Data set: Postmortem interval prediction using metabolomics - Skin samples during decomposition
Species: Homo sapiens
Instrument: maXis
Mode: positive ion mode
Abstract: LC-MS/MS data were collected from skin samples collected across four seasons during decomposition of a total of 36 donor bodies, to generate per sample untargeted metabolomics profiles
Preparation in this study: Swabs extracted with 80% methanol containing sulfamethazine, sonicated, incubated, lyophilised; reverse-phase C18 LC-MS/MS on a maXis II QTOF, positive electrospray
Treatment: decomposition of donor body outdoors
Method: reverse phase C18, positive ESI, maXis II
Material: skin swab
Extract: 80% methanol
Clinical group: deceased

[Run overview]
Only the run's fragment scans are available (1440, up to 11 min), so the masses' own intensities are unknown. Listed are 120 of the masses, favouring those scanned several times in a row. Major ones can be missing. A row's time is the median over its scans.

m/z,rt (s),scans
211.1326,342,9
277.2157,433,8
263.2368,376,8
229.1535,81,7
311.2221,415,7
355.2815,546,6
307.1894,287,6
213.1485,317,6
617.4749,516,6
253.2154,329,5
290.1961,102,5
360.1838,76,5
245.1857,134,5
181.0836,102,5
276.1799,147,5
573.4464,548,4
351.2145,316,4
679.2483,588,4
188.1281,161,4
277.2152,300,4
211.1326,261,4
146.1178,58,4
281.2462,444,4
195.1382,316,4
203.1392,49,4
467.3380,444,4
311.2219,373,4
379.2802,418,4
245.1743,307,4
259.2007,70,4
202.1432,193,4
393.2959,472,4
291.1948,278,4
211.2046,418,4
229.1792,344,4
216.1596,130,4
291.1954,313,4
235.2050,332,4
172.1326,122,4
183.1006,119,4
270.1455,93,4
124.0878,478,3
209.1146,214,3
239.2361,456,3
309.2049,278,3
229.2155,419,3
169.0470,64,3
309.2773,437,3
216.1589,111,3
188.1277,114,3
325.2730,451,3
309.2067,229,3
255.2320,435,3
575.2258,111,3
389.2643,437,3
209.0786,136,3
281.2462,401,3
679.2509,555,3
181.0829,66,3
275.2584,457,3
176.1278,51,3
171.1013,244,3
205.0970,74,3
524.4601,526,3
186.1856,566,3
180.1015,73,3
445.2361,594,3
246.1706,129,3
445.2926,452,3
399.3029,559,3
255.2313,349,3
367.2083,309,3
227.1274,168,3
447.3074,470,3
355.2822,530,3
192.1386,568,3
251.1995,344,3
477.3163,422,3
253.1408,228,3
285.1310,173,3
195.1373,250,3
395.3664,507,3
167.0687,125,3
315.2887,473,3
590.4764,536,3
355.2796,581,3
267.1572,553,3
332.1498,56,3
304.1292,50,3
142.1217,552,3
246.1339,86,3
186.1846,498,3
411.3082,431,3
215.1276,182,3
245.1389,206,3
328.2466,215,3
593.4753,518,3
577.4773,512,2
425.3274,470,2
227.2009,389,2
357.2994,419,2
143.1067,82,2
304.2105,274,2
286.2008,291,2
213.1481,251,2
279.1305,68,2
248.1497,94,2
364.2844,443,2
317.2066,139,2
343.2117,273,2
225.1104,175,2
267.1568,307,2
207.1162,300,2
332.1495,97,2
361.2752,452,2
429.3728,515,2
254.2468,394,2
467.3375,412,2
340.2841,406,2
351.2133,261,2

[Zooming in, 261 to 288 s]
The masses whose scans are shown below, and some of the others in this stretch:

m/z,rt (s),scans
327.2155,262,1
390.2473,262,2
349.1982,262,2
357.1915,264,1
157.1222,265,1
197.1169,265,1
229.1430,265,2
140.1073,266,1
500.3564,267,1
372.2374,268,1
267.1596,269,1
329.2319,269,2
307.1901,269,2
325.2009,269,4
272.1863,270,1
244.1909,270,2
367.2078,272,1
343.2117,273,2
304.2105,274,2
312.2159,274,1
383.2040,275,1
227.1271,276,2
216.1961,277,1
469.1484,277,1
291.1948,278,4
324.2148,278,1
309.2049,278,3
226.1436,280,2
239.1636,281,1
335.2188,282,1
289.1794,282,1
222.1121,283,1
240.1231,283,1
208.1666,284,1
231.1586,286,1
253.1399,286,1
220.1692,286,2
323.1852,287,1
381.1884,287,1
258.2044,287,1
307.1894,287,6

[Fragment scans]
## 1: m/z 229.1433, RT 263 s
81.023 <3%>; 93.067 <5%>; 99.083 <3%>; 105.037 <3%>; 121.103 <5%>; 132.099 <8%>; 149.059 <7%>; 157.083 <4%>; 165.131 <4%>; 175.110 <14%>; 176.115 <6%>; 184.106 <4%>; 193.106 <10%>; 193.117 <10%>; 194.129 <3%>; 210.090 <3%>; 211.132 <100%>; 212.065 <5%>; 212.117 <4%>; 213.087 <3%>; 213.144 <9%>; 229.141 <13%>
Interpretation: C12H21O4+; most likely C12H20O4 as [M+H]+. No structure assigned. Confidence 0.79.
Peak formulas, by exact mass: 121.103 C9H13+ | 149.059 C9H9O2+ | 175.110 C12H15O+ | 211.132 C12H19O3+ | 229.141 C12H21O4+ (precursor)

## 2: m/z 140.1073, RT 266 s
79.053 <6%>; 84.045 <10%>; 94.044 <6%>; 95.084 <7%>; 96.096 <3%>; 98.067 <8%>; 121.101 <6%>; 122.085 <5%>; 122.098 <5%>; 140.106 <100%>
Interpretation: Ion formula probably C8H14NO+.

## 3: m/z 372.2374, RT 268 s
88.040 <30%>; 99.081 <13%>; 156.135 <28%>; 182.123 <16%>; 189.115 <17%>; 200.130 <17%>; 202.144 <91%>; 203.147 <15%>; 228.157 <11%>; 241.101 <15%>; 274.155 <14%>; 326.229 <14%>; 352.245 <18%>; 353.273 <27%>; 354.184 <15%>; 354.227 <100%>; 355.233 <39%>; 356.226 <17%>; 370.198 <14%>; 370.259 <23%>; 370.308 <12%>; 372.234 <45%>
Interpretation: Ion formula probably C19H34NO6+. Confidence 0.54.
Peak formulas, by exact mass: 88.040 C3H6NO2+ | 99.081 C6H11O+ | 200.130 C10H18NO3+ | 202.144 C10H20NO3+ | 228.157 C12H22NO3+ | 326.229 C18H32NO4+ | 354.227 C19H32NO5+ | 372.234 C19H34NO6+ (precursor)

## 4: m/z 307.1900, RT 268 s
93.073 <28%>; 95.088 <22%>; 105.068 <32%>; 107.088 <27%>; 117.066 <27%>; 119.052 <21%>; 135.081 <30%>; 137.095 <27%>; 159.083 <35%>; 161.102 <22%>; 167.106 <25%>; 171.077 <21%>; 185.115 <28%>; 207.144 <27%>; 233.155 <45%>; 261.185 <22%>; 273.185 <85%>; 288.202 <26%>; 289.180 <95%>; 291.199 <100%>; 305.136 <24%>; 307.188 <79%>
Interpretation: Composition C18H27O4+; not identified further.

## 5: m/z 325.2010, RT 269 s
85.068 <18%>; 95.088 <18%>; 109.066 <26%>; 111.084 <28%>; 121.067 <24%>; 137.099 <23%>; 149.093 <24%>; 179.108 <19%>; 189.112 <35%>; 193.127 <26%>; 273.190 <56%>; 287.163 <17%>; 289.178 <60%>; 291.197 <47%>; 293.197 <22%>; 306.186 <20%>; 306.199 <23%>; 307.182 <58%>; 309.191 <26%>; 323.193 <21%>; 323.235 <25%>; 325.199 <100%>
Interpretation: Ion formula probably C18H29O5+. This scan alone may not settle the call. Some main peaks are unassigned, so the spectrum may be mixed.

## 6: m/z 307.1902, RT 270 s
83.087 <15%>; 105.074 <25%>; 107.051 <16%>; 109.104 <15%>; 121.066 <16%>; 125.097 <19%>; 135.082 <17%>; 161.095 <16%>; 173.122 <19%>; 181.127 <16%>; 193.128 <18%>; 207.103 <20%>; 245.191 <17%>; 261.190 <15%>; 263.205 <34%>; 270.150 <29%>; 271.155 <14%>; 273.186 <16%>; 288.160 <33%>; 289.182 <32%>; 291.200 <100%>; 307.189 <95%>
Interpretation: Ion formula probably C18H27O4+. This scan alone may not settle the call. Some main peaks are unassigned, so the spectrum may be mixed.

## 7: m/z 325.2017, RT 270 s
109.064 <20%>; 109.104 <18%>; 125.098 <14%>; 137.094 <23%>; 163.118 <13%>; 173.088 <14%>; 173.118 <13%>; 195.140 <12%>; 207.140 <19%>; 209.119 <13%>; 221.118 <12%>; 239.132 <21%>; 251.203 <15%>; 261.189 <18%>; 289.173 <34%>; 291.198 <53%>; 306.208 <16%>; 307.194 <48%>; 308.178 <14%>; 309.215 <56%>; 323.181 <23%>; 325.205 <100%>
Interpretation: Precursor loses NH3 to 308.178, H2O to 307.194, CH2O2 + H2O to 261.189, C2H2O3 to 251.203.

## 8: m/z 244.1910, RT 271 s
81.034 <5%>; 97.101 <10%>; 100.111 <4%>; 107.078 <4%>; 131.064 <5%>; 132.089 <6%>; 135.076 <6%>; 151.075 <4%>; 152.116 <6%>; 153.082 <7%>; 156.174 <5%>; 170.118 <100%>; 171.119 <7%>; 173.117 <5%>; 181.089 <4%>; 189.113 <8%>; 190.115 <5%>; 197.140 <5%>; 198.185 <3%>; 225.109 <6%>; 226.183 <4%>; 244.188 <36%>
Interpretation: C13H26NO3+; most likely C13H25NO3 as [M+H]+. No structure assigned. Confidence 0.79.
Peak formulas, by exact mass: 81.034 C5H5O+ | 97.101 C7H13+ | 156.174 C10H22N+ | 170.118 C9H16NO2+ | 173.117 C9H17O3+ | 244.188 C13H26NO3+ (precursor)

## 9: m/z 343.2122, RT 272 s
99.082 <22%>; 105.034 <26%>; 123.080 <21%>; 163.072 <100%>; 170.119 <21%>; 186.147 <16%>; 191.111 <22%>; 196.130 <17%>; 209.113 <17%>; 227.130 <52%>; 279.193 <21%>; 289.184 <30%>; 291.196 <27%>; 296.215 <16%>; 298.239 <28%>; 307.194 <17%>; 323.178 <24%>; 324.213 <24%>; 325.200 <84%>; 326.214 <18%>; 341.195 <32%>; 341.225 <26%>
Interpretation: Precursor loses H2O to 325.200, 2 H2O to 307.194, 3 H2O to 289.184. By mass alone: 99.082 C6H11O+.

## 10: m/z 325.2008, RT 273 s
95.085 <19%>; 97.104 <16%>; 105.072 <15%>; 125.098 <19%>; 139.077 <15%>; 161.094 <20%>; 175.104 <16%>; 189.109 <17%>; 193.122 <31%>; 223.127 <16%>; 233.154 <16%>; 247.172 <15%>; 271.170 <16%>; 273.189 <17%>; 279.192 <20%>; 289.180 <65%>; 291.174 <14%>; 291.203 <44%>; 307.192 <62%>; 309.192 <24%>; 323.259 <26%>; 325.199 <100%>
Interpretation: Ion formula probably C18H29O5+.

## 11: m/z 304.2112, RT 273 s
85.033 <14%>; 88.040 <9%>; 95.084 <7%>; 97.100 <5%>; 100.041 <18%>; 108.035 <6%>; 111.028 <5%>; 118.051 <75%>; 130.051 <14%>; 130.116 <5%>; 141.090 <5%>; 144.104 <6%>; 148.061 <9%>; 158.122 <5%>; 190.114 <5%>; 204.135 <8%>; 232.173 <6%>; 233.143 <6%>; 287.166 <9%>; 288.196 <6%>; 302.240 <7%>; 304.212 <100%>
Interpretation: Ion formula probably C15H30NO5+. This spectrum alone may not be enough to confirm it. Confidence 0.53.
Peak formulas, by exact mass: 95.084 C7H11+ | 97.100 C7H13+ | 111.028 C2H7O5+ | 141.090 C8H13O2+ | 304.212 C15H30NO5+ (precursor)

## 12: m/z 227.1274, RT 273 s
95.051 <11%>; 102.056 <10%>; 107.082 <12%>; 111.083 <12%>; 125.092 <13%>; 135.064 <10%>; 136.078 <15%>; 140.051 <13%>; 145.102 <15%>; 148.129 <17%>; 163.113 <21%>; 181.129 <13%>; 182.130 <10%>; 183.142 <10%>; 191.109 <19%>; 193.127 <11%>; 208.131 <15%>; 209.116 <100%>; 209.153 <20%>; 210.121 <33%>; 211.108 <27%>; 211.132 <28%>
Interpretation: Precursor loses H2O to 209.116, 2 H2O to 191.109, CH2O2 + H2O to 163.113. By mass alone: 95.051 C6H7O+.

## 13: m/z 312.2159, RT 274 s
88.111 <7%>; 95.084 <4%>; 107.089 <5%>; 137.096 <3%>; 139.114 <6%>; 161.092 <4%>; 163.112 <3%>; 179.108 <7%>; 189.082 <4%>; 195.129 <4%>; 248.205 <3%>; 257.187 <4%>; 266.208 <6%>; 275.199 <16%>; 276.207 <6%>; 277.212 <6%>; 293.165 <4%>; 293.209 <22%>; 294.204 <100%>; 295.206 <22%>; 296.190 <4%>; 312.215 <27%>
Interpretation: Ion formula probably C17H30NO4+. Confidence 0.58.
Peak formulas, by exact mass: 88.111 C5H14N+ | 179.108 C11H15O2+ | 294.204 C17H28NO3+ | 312.215 C17H30NO4+ (precursor)

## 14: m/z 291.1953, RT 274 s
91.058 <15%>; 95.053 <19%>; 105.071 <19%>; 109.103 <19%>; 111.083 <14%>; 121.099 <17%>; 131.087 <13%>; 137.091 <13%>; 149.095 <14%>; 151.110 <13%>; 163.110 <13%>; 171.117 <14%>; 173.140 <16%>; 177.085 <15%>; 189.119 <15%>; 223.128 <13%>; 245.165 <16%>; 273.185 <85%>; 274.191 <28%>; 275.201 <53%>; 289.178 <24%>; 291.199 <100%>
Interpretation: Ion formula probably C18H27O3+.

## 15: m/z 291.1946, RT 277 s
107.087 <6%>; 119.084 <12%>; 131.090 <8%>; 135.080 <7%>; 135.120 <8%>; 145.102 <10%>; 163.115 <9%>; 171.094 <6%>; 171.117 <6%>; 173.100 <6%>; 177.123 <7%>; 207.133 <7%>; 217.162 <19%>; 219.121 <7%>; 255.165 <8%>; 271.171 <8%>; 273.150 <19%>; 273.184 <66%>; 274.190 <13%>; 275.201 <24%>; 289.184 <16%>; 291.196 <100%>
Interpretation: Ion formula probably C18H27O3+.

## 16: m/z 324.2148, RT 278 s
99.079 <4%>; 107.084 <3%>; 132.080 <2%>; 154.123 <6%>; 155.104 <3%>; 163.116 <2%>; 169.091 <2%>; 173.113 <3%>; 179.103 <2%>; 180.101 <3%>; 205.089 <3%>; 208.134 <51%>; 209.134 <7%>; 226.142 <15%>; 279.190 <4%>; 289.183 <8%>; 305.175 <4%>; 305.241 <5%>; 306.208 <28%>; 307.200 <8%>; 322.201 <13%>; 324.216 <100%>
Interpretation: Ion formula probably C18H30NO4+. Confidence 0.57.
Peak formulas, by exact mass: 99.079 C6H11O+ | 107.084 C8H11+ | 132.080 C9H10N+ | 154.123 C9H16NO+ | 180.101 C10H14NO2+ | 208.134 C12H18NO2+ | 209.134 C16H17+ | 226.142 C12H20NO3+ | 306.208 C18H28NO3+ | 324.216 C18H30NO4+ (precursor)

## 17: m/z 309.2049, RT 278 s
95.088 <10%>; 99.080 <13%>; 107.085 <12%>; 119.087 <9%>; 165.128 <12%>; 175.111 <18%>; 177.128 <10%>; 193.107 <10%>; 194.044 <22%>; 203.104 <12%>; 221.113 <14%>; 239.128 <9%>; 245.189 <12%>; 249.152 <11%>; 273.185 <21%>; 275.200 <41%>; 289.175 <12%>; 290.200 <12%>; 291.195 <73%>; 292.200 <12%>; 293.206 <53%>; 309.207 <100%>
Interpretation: Ion formula probably C18H29O4+.

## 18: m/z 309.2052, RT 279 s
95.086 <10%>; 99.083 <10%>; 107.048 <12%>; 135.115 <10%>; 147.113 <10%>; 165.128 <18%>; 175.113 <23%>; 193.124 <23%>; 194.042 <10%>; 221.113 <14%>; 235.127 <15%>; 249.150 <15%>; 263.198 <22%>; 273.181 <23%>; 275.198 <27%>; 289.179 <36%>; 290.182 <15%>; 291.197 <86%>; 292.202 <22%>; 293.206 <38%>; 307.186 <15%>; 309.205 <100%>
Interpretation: Composition C18H29O4+; not identified further.

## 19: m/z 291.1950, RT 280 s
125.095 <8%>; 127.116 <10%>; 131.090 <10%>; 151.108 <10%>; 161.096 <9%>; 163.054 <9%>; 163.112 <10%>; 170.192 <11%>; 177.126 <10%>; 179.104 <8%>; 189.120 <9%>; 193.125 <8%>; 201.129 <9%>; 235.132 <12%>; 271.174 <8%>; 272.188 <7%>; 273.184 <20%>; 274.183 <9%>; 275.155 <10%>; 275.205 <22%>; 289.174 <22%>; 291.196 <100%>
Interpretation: Ion formula probably C18H27O3+.

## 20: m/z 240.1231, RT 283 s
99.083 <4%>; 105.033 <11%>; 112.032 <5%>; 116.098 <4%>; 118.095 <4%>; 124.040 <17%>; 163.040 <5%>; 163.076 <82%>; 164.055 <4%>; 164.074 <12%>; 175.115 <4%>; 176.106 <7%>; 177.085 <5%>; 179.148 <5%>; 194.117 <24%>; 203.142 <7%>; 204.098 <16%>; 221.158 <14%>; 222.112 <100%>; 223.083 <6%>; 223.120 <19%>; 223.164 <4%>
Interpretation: C12H18NO4+; most likely C12H17NO4 as [M+H]+. No structure assigned. Confidence 0.77.
Peak formulas, by exact mass: 105.033 C7H5O+ | 124.040 C6H6NO2+ | 163.040 C9H7O3+ | 163.076 C10H11O2+ | 176.106 C11H14NO+ | 194.117 C11H16NO2+ | 222.112 C12H16NO3+

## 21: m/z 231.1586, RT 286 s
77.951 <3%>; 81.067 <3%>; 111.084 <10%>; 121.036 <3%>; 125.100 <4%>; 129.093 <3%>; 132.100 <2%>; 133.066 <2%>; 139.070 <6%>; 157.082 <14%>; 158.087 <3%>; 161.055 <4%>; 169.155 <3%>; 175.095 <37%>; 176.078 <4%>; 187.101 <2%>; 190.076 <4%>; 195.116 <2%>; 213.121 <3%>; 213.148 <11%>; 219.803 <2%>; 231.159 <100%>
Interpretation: Ion formula probably C12H23O4+.

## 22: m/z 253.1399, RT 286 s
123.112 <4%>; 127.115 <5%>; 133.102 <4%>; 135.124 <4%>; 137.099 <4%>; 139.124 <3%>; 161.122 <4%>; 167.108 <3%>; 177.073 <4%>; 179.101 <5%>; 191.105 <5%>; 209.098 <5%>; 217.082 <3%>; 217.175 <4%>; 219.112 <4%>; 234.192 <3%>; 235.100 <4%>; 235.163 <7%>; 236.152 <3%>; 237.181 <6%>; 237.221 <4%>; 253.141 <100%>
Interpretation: By mass alone: 139.124 C8H15N2+, 133.102 C10H13+.

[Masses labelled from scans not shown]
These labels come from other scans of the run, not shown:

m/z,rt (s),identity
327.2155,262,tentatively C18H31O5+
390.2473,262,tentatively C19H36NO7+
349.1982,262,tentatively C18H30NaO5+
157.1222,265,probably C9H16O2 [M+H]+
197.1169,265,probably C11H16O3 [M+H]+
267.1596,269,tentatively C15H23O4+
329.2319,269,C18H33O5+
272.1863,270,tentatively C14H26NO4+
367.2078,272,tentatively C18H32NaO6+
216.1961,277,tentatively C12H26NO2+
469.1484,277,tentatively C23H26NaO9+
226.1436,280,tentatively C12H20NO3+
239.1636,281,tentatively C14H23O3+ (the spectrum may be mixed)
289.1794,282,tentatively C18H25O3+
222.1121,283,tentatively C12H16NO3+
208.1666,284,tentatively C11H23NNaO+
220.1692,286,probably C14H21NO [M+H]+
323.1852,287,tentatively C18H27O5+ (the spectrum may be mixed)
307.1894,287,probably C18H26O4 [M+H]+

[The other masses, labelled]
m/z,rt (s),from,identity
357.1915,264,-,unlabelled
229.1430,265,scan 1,probably C12H20O4 [M+H]+
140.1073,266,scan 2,tentatively C8H14NO+
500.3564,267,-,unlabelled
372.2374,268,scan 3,tentatively C19H34NO6+
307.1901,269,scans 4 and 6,probably C18H27O4+
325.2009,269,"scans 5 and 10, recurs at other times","tentatively C18H29O5+ (the spectrum may be mixed) (perhaps background, or a peak's tail)"
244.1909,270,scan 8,probably C13H25NO3 [M+H]+
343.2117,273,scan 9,unlabelled
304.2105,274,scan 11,tentatively C15H30NO5+
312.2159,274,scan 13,tentatively C17H30NO4+
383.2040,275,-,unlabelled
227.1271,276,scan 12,unlabelled
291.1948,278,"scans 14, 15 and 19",tentatively C18H27O3+
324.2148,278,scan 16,tentatively C18H30NO4+
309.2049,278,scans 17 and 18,tentatively C18H29O4+
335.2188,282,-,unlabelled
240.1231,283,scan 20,probably C12H17NO4 [M+H]+
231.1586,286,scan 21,tentatively C12H23O4+
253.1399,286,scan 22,unlabelled
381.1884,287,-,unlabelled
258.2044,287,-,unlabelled